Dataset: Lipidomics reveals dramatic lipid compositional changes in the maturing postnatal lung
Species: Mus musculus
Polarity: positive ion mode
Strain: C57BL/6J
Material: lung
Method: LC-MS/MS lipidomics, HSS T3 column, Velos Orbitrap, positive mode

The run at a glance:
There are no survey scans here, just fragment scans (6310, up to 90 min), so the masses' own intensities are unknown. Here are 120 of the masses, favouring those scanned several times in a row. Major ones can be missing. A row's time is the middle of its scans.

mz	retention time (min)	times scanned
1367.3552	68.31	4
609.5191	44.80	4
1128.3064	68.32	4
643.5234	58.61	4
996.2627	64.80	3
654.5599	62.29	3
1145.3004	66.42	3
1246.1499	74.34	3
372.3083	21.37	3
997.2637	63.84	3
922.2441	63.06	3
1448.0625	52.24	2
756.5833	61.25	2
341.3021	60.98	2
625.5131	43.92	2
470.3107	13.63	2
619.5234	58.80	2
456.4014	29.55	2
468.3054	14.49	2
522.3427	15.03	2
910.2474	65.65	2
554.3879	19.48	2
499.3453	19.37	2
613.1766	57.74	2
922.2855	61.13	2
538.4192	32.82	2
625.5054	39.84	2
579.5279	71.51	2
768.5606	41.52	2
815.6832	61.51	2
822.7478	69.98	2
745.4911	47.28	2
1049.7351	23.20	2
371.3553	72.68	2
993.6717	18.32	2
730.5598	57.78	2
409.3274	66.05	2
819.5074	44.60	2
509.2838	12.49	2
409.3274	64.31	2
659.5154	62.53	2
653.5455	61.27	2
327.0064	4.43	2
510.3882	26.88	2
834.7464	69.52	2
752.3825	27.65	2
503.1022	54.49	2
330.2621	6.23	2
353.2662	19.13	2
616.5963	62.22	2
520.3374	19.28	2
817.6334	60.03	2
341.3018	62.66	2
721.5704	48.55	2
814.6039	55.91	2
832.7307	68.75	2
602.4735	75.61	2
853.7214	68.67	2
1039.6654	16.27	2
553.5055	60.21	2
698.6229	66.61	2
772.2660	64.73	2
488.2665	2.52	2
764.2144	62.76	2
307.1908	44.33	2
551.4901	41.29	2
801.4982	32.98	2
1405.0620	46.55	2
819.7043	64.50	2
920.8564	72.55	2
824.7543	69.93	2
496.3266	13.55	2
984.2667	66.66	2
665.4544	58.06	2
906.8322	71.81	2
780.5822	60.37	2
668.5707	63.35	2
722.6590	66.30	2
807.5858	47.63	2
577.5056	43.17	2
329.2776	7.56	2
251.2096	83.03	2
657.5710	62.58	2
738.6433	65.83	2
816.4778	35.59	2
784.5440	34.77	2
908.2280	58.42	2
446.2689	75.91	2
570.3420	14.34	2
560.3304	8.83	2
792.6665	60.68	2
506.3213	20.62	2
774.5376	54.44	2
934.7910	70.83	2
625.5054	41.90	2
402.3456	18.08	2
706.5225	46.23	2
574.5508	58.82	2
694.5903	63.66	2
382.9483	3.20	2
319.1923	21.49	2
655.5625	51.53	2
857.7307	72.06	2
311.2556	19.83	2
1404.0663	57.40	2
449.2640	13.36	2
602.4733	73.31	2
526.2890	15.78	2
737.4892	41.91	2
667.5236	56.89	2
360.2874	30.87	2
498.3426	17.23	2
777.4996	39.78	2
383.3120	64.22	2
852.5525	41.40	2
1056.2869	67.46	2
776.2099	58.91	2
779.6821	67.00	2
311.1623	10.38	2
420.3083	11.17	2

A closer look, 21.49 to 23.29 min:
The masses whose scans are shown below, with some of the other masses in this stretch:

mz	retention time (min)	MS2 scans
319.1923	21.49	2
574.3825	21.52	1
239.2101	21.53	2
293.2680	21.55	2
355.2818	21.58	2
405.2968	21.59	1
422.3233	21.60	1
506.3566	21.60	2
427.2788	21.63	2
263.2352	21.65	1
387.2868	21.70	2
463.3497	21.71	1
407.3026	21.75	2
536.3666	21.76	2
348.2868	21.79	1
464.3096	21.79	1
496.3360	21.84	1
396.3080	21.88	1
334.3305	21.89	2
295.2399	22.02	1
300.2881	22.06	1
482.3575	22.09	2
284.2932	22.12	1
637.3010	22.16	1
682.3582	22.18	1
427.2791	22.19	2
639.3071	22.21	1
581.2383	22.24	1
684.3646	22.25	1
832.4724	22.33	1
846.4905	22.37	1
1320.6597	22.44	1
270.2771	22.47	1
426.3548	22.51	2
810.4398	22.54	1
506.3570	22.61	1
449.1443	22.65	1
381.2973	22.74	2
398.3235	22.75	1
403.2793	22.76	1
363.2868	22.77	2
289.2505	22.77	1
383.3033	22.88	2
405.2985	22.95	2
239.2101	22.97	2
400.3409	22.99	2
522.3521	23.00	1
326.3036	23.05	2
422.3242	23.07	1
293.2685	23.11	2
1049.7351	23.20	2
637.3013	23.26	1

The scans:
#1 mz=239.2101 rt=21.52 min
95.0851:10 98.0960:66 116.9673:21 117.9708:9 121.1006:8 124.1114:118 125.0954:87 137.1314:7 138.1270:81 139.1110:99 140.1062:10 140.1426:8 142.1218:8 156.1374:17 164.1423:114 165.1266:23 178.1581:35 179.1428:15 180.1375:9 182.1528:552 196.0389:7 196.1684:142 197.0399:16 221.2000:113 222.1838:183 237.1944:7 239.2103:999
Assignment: Ion C14H27N2O+, likely [M+H]+ of C14H26N2O; structure open. Confidence 0.72.
Annotated peaks:
  m/z 98.0960 C6H12N+
  m/z 124.1114 C8H14N+
  m/z 125.0954 C8H13O+
  m/z 138.1270 C9H16N+
  m/z 139.1110 C9H15O+
  m/z 164.1423 C11H18N+ loss of C3H9NO
  m/z 165.1266 C11H17O+ loss of C3H10N2
  m/z 178.1581 C12H20N+ loss of C2H7NO
  m/z 182.1528 C11H20NO+ loss of C3H7N
  m/z 196.1684 C12H22NO+ loss of C2H5N
  m/z 221.2000 C14H25N2+ loss of H2O
  m/z 222.1838 C14H24NO+ loss of NH3
  m/z 239.2103 C14H27N2O+ (precursor)

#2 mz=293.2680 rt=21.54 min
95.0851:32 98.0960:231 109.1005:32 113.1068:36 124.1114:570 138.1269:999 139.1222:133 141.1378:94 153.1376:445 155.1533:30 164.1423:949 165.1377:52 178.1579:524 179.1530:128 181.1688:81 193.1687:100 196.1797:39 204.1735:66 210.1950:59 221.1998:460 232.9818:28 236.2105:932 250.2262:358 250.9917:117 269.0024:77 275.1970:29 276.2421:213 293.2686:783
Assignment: Ion C17H33N4+, likely [M+H]+ of C17H32N4; structure open. Confidence 0.95.
Annotated peaks:
  m/z 98.0960 C6H12N+
  m/z 124.1114 C8H14N+
  m/z 138.1269 C9H16N+
  m/z 139.1222 C8H15N2+
  m/z 141.1378 C8H17N2+
  m/z 153.1376 C9H17N2+
  m/z 164.1423 C11H18N+
  m/z 165.1377 C10H17N2+
  m/z 178.1579 C12H20N+
  m/z 179.1530 C11H19N2+
  m/z 181.1688 C11H21N2+
  m/z 193.1687 C12H21N2+
  m/z 204.1735 C14H22N+ loss of C3H11N3
  m/z 210.1950 C12H24N3+ loss of C5H9N
  m/z 221.1998 C14H25N2+ loss of C3H8N2
  m/z 236.2105 C14H26N3+ loss of C3H7N
  m/z 250.2262 C15H28N3+ loss of C2H5N
  m/z 276.2421 C17H30N3+ loss of NH3
  m/z 293.2686 C17H33N4+ (precursor)

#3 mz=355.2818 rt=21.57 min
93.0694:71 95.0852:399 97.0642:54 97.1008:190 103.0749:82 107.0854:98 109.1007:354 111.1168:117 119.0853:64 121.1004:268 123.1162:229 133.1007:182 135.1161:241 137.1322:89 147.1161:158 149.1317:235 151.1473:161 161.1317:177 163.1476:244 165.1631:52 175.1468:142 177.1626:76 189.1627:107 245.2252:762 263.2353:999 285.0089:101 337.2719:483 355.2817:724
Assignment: MG 18:2, C21H38O4, [M+H]+ (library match). Double-bond position and branching are not determined.
Annotated peaks:
  m/z 93.0694 C7H9+
  m/z 95.0852 C7H11+
  m/z 97.0642 C6H9O+
  m/z 97.1008 C7H13+
  m/z 107.0854 C8H11+
  m/z 109.1007 C8H13+
  m/z 111.1168 C8H15+
  m/z 119.0853 C9H11+
  m/z 121.1004 C9H13+
  m/z 123.1162 C9H15+
  m/z 133.1007 C10H13+
  m/z 135.1161 C10H15+
  m/z 137.1322 C10H17+
  m/z 147.1161 C11H15+
  m/z 149.1317 C11H17+
  m/z 151.1473 C11H19+
  m/z 161.1317 C12H17+
  m/z 163.1476 C12H19+
  m/z 165.1631 C12H21+
  m/z 175.1468 C13H19+
  m/z 177.1626 C13H21+
  m/z 189.1627 C14H21+
  m/z 245.2252 C18H29+
  m/z 263.2353 C18H31O+ loss of C3H8O3
  m/z 337.2719 C21H37O3+ loss of H2O
  m/z 355.2817 C21H39O4+ (precursor)

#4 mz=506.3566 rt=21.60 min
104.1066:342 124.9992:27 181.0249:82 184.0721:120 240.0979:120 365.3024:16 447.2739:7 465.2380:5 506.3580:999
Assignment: [M+H]+ of LPC O-18:2, C26H52NO6P. Confidence 0.92.
Annotated peaks:
  m/z 104.1066 C5H14NO+
  m/z 124.9992 C2H6O4P+
  m/z 181.0249 C5H10O5P+
  m/z 184.0721 C5H15NO4P+
  m/z 240.0979 C8H19NO5P+
  m/z 365.3024 C23H41O3+
  m/z 506.3580 C26H53NO6P+ (precursor)

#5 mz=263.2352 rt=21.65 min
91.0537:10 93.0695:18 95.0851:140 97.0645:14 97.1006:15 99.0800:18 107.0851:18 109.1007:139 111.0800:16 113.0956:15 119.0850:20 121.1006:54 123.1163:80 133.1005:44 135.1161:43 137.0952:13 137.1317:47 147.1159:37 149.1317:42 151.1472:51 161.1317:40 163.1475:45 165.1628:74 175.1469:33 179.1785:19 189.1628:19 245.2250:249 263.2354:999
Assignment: The ion is C18H31O+. Confidence 1.00. Likely class: Fatty Acyls.
Annotated peaks:
  m/z 91.0537 C7H7+
  m/z 93.0695 C7H9+
  m/z 95.0851 C7H11+
  m/z 97.0645 C6H9O+
  m/z 97.1006 C7H13+
  m/z 99.0800 C6H11O+
  m/z 107.0851 C8H11+
  m/z 109.1007 C8H13+
  m/z 111.0800 C7H11O+
  m/z 113.0956 C7H13O+
  m/z 119.0850 C9H11+
  m/z 121.1006 C9H13+
  m/z 123.1163 C9H15+
  m/z 133.1005 C10H13+
  m/z 135.1161 C10H15+
  m/z 137.0952 C9H13O+
  m/z 137.1317 C10H17+
  m/z 147.1159 C11H15+
  m/z 149.1317 C11H17+
  m/z 151.1472 C11H19+
  m/z 161.1317 C12H17+
  m/z 163.1475 C12H19+
  m/z 165.1628 C12H21+ loss of C6H10O
  m/z 175.1469 C13H19+ loss of C5H12O
  m/z 179.1785 C13H23+ loss of C5H8O
  m/z 189.1628 C14H21+ loss of C4H10O
  m/z 245.2250 C18H29+ loss of H2O
  m/z 263.2354 C18H31O+ (precursor)

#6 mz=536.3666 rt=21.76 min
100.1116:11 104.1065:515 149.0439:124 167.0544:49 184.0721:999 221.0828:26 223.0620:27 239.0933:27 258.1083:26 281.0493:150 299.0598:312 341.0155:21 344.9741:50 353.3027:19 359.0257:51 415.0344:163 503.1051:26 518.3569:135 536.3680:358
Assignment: LPC 19:1, C27H54NO7P, [M+H]+; lysophosphatidylcholine by its class-specific fragments.
Annotated peaks:
  m/z 104.1065 C5H14NO+
  m/z 184.0721 C5H15NO4P+
  m/z 518.3569 C27H53NO6P+ loss of H2O
  m/z 536.3680 C27H55NO7P+ (precursor)

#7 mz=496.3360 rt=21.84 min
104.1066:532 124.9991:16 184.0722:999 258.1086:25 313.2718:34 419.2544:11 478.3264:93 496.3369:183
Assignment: Fragments are those of a lysophosphatidylcholine. Mass fits LPC 16:0, C24H50NO7P, as [M+H]+.
Annotated peaks:
  m/z 104.1066 C5H14NO+
  m/z 184.0722 C5H15NO4P+
  m/z 478.3264 C24H49NO6P+ loss of H2O
  m/z 496.3369 C24H51NO7P+ (precursor)

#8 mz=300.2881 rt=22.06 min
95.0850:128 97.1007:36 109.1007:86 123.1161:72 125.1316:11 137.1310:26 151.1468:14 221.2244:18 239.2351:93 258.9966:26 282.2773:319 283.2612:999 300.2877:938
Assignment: [M+H]+ of C18H37NO2; probably Palmitoylethanolamide, CCCCCCCCCCCCCCCC(=O)NCCO or a near isomer. Confidence 0.74.
Annotated peaks:
  m/z 95.0850 C7H11+
  m/z 109.1007 C8H13+
  m/z 123.1161 C9H15+
  m/z 239.2351 C16H31O+ loss of C2H7NO
  m/z 282.2773 C18H36NO+ loss of H2O
  m/z 283.2612 C18H35O2+ loss of NH3
  m/z 300.2877 C18H38NO2+ (precursor)

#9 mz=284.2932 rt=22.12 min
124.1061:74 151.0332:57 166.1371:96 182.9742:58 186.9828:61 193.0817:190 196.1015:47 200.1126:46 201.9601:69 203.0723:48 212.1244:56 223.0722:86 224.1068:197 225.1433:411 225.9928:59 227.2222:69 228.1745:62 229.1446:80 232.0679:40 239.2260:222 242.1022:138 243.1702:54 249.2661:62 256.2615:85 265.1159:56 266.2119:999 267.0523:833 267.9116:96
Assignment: Ion formula probably C18H38NO+. Some main peaks are unassigned, so the spectrum may be mixed.

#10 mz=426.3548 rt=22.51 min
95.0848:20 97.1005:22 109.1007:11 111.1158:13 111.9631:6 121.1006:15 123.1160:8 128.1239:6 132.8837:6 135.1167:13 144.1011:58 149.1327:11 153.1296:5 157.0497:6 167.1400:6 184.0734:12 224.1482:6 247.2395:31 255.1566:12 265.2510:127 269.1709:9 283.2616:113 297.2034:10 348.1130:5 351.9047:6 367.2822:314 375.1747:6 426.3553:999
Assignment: The ion is C25H48NO4+. Confidence 1.00. Likely class: Fatty Acyls.
Annotated peaks:
  m/z 95.0848 C7H11+
  m/z 97.1005 C7H13+
  m/z 111.1158 C8H15+
  m/z 121.1006 C9H13+
  m/z 135.1167 C10H15+
  m/z 144.1011 C7H14NO2+
  m/z 247.2395 C18H31+
  m/z 265.2510 C18H33O+
  m/z 283.2616 C18H35O2+
  m/z 367.2822 C22H39O4+ loss of C3H9N
  m/z 426.3553 C25H48NO4+ (precursor)

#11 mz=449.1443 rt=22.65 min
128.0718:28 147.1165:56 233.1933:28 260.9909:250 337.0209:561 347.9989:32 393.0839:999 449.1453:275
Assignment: Precursor loses C4H8 to 393.0839. Low-mass fragments fit 147.1165 C11H15+. Formula candidates: C19H29O10S+ 0.13; C24H27NaO5P+ 0.09.

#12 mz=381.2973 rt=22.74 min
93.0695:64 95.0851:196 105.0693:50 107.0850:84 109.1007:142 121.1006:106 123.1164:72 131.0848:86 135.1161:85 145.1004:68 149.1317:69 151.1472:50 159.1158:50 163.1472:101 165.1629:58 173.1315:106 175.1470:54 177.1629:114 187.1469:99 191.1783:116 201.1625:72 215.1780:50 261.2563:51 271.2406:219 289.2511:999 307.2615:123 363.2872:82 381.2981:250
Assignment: Ion C23H41O4+, likely [M+H]+ of C23H40O4; structure open. Confidence 0.95.
Annotated peaks:
  m/z 93.0695 C7H9+
  m/z 95.0851 C7H11+
  m/z 105.0693 C8H9+
  m/z 107.0850 C8H11+
  m/z 109.1007 C8H13+
  m/z 121.1006 C9H13+
  m/z 123.1164 C9H15+
  m/z 131.0848 C10H11+
  m/z 135.1161 C10H15+
  m/z 145.1004 C11H13+
  m/z 149.1317 C11H17+
  m/z 151.1472 C11H19+
  m/z 159.1158 C12H15+
  m/z 163.1472 C12H19+
  m/z 165.1629 C12H21+
  m/z 173.1315 C13H17+
  m/z 175.1470 C13H19+
  m/z 177.1629 C13H21+
  m/z 187.1469 C14H19+
  m/z 191.1783 C14H23+
  m/z 201.1625 C15H21+
  m/z 261.2563 C19H33+
  m/z 271.2406 C20H31+
  m/z 289.2511 C20H33O+ loss of C3H8O3
  m/z 307.2615 C20H35O2+ loss of C3H6O2
  m/z 363.2872 C23H39O3+ loss of H2O
  m/z 381.2981 C23H41O4+ (precursor)

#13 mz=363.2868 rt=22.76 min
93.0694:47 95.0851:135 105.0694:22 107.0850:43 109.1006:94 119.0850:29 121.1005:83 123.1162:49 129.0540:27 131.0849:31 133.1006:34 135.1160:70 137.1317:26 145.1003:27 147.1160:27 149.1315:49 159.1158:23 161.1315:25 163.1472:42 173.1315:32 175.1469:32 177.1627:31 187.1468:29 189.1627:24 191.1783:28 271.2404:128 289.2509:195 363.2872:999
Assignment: Appears at about the same time as scan 12, and the two masses fit one molecule, C23H40O4, as [M+H]+ there and [M+H-H2O]+ here. That would make the ion C23H39O3+.
Annotated peaks:
  m/z 93.0694 C7H9+
  m/z 95.0851 C7H11+
  m/z 105.0694 C8H9+
  m/z 107.0850 C8H11+
  m/z 109.1006 C8H13+
  m/z 119.0850 C9H11+
  m/z 121.1005 C9H13+
  m/z 123.1162 C9H15+
  m/z 129.0540 C6H9O3+
  m/z 131.0849 C10H11+
  m/z 133.1006 C10H13+
  m/z 135.1160 C10H15+
  m/z 137.1317 C10H17+
  m/z 145.1003 C11H13+
  m/z 147.1160 C11H15+
  m/z 149.1315 C11H17+
  m/z 159.1158 C12H15+
  m/z 161.1315 C12H17+
  m/z 163.1472 C12H19+
  m/z 173.1315 C13H17+
  m/z 175.1469 C13H19+
  m/z 177.1627 C13H21+
  m/z 187.1468 C14H19+
  m/z 189.1627 C14H21+
  m/z 191.1783 C14H23+
  m/z 271.2404 C20H31+ loss of C3H8O3
  m/z 289.2509 C20H33O+ loss of C3H6O2
  m/z 363.2872 C23H39O3+ (precursor)

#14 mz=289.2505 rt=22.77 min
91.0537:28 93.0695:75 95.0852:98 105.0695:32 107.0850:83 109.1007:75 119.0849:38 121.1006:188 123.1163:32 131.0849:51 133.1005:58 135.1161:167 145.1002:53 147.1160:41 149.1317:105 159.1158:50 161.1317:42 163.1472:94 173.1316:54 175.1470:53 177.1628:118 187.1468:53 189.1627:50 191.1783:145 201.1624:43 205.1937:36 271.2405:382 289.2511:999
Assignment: The ion is C20H33O+. Confidence 1.00. Likely class: Fatty Acyls.
Annotated peaks:
  m/z 91.0537 C7H7+
  m/z 93.0695 C7H9+
  m/z 95.0852 C7H11+
  m/z 105.0695 C8H9+
  m/z 107.0850 C8H11+
  m/z 109.1007 C8H13+
  m/z 119.0849 C9H11+
  m/z 121.1006 C9H13+
  m/z 123.1163 C9H15+
  m/z 131.0849 C10H11+
  m/z 133.1005 C10H13+
  m/z 135.1161 C10H15+
  m/z 145.1002 C11H13+
  m/z 147.1160 C11H15+
  m/z 149.1317 C11H17+
  m/z 159.1158 C12H15+
  m/z 161.1317 C12H17+
  m/z 163.1472 C12H19+
  m/z 173.1316 C13H17+
  m/z 175.1470 C13H19+
  m/z 177.1628 C13H21+
  m/z 187.1468 C14H19+
  m/z 189.1627 C14H21+
  m/z 191.1783 C14H23+ loss of C6H10O
  m/z 201.1624 C15H21+ loss of C5H12O
  m/z 205.1937 C15H25+ loss of C5H8O
  m/z 271.2405 C20H31+ loss of H2O
  m/z 289.2511 C20H33O+ (precursor)

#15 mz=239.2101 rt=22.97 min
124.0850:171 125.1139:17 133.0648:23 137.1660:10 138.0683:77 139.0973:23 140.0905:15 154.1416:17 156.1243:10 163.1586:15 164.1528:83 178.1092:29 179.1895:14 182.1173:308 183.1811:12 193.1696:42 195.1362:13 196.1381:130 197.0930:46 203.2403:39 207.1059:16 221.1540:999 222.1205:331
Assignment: The ion is C14H27N2O+. A better scan would help confirm this. Some main peaks are unassigned, so the spectrum may be mixed.

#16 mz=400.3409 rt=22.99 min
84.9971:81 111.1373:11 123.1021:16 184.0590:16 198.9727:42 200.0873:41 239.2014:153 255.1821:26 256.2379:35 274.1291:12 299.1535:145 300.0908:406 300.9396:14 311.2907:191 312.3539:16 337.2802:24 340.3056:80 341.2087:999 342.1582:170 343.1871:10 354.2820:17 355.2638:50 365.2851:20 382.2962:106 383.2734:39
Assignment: The ion is C23H46NO4+. A better scan would help confirm this. Some main peaks are unassigned, so the spectrum may be mixed.

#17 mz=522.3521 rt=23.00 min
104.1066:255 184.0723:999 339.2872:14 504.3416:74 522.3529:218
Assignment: The ion is C26H53NO7P+. Confidence 1.00.
Annotated peaks:
  m/z 104.1066 C5H14NO+
  m/z 184.0723 C5H15NO4P+
  m/z 504.3416 C26H51NO6P+ loss of H2O
  m/z 522.3529 C26H53NO7P+ (precursor)

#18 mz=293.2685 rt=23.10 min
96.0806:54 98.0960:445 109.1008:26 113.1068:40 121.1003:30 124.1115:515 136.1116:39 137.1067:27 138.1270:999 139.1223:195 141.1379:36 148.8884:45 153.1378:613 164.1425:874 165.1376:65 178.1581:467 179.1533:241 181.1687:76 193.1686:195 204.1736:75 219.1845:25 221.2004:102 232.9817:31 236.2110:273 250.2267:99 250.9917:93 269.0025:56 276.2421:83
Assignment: Ion C17H33N4+, likely [M+H]+ of C17H32N4; structure open. Confidence 0.95.
Annotated peaks:
  m/z 96.0806 C6H10N+
  m/z 98.0960 C6H12N+
  m/z 113.1068 C6H13N2+
  m/z 124.1115 C8H14N+
  m/z 138.1270 C9H16N+
  m/z 139.1223 C8H15N2+
  m/z 153.1378 C9H17N2+
  m/z 164.1425 C11H18N+
  m/z 165.1376 C10H17N2+
  m/z 178.1581 C12H20N+
  m/z 179.1533 C11H19N2+
  m/z 181.1687 C11H21N2+
  m/z 193.1686 C12H21N2+
  m/z 204.1736 C14H22N+ loss of C3H11N3
  m/z 221.2004 C14H25N2+ loss of C3H8N2
  m/z 236.2110 C14H26N3+ loss of C3H7N
  m/z 250.2267 C15H28N3+ loss of C2H5N
  m/z 276.2421 C17H30N3+ loss of NH3

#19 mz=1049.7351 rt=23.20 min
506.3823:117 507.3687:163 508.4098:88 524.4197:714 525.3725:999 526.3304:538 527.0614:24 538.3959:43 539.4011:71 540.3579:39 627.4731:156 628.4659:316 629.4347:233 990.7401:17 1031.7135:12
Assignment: The ion is C52H109N2O14P2+. The selected precursor is its M+2 isotope peak.

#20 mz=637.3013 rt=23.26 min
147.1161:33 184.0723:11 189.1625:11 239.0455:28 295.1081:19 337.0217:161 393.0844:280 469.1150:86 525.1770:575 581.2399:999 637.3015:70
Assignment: Precursor loses C4H8 to 581.2399. Formula candidates: C29H49O15+ 0.86. If right, neutral C29H48O15, [M+H]+. Under C29H49O15+: fragments: 581.2399 C25H41O15+, 525.1770 C21H33O15+, 469.1150 C17H25O15+, 393.0844 C11H21O15+.

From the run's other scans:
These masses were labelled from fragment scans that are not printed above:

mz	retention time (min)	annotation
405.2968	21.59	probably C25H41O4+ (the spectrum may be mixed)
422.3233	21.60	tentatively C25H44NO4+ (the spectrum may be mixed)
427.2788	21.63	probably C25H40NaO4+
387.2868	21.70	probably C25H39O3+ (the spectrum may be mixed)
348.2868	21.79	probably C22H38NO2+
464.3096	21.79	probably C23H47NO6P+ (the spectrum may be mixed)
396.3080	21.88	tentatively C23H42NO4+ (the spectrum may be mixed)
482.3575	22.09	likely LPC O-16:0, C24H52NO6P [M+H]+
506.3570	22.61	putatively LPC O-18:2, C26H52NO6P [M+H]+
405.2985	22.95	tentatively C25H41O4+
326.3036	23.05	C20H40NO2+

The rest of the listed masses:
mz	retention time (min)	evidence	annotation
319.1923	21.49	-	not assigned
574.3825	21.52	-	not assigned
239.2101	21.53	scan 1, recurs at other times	probably C14H26N2O [M+H]+ (perhaps background, or a peak's tail)
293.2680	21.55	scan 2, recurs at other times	probably C17H32N4 [M+H]+ (perhaps background, or a peak's tail)
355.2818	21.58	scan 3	putatively MG 18:2, C21H38O4 [M+H]+
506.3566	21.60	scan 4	LPC O-18:2, C26H52NO6P [M+H]+
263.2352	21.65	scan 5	C18H31O+
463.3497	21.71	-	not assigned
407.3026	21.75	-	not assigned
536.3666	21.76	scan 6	LPC 19:1, C27H54NO7P [M+H]+
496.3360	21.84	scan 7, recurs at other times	LPC 16:0, C24H50NO7P [M+H]+ (perhaps background, or a peak's tail)
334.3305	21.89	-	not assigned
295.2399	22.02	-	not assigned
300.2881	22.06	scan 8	likely Palmitoylethanolamide or an isomer, C18H37NO2 [M+H]+
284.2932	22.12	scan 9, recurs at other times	tentatively C18H38NO+ (the spectrum may be mixed) (perhaps background, or a peak's tail)
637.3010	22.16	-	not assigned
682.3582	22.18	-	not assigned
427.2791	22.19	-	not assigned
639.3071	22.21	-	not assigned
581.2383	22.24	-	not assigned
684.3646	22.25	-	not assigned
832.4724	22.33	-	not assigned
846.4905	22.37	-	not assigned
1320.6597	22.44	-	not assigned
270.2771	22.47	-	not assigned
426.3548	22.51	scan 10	C25H48NO4+
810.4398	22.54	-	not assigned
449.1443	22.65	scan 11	not assigned
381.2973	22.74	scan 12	probably C23H40O4 [M+H]+
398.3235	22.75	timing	probably [M+NH4]+ of the molecule that gives 381.2973 (C23H40O4)
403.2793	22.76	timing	probably [M+Na]+ of the molecule that gives 381.2973 (C23H40O4)
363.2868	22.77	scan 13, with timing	probably [M+H-H2O]+ of the molecule that gives 381.2973 (C23H40O4)
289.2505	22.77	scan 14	C20H33O+
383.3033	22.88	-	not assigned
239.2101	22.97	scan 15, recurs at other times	probably C14H27N2O+ (the spectrum may be mixed) (perhaps background, or a peak's tail)
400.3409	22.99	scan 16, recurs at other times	probably C23H46NO4+ (the spectrum may be mixed) (perhaps background, or a peak's tail)
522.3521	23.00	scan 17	C26H53NO7P+
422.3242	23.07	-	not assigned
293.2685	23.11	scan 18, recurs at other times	probably C17H32N4 [M+H]+ (perhaps background, or a peak's tail)
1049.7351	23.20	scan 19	perhaps an isotope peak of C52H109N2O14P2+
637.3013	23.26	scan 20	not assigned

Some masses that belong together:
- At 22.74 min, 4 masses probably come from one molecule, C23H40O4: 381.2973 [M+H]+, 403.2793 [M+Na]+, 398.3235 [M+NH4]+ and 363.2868 [M+H-H2O]+.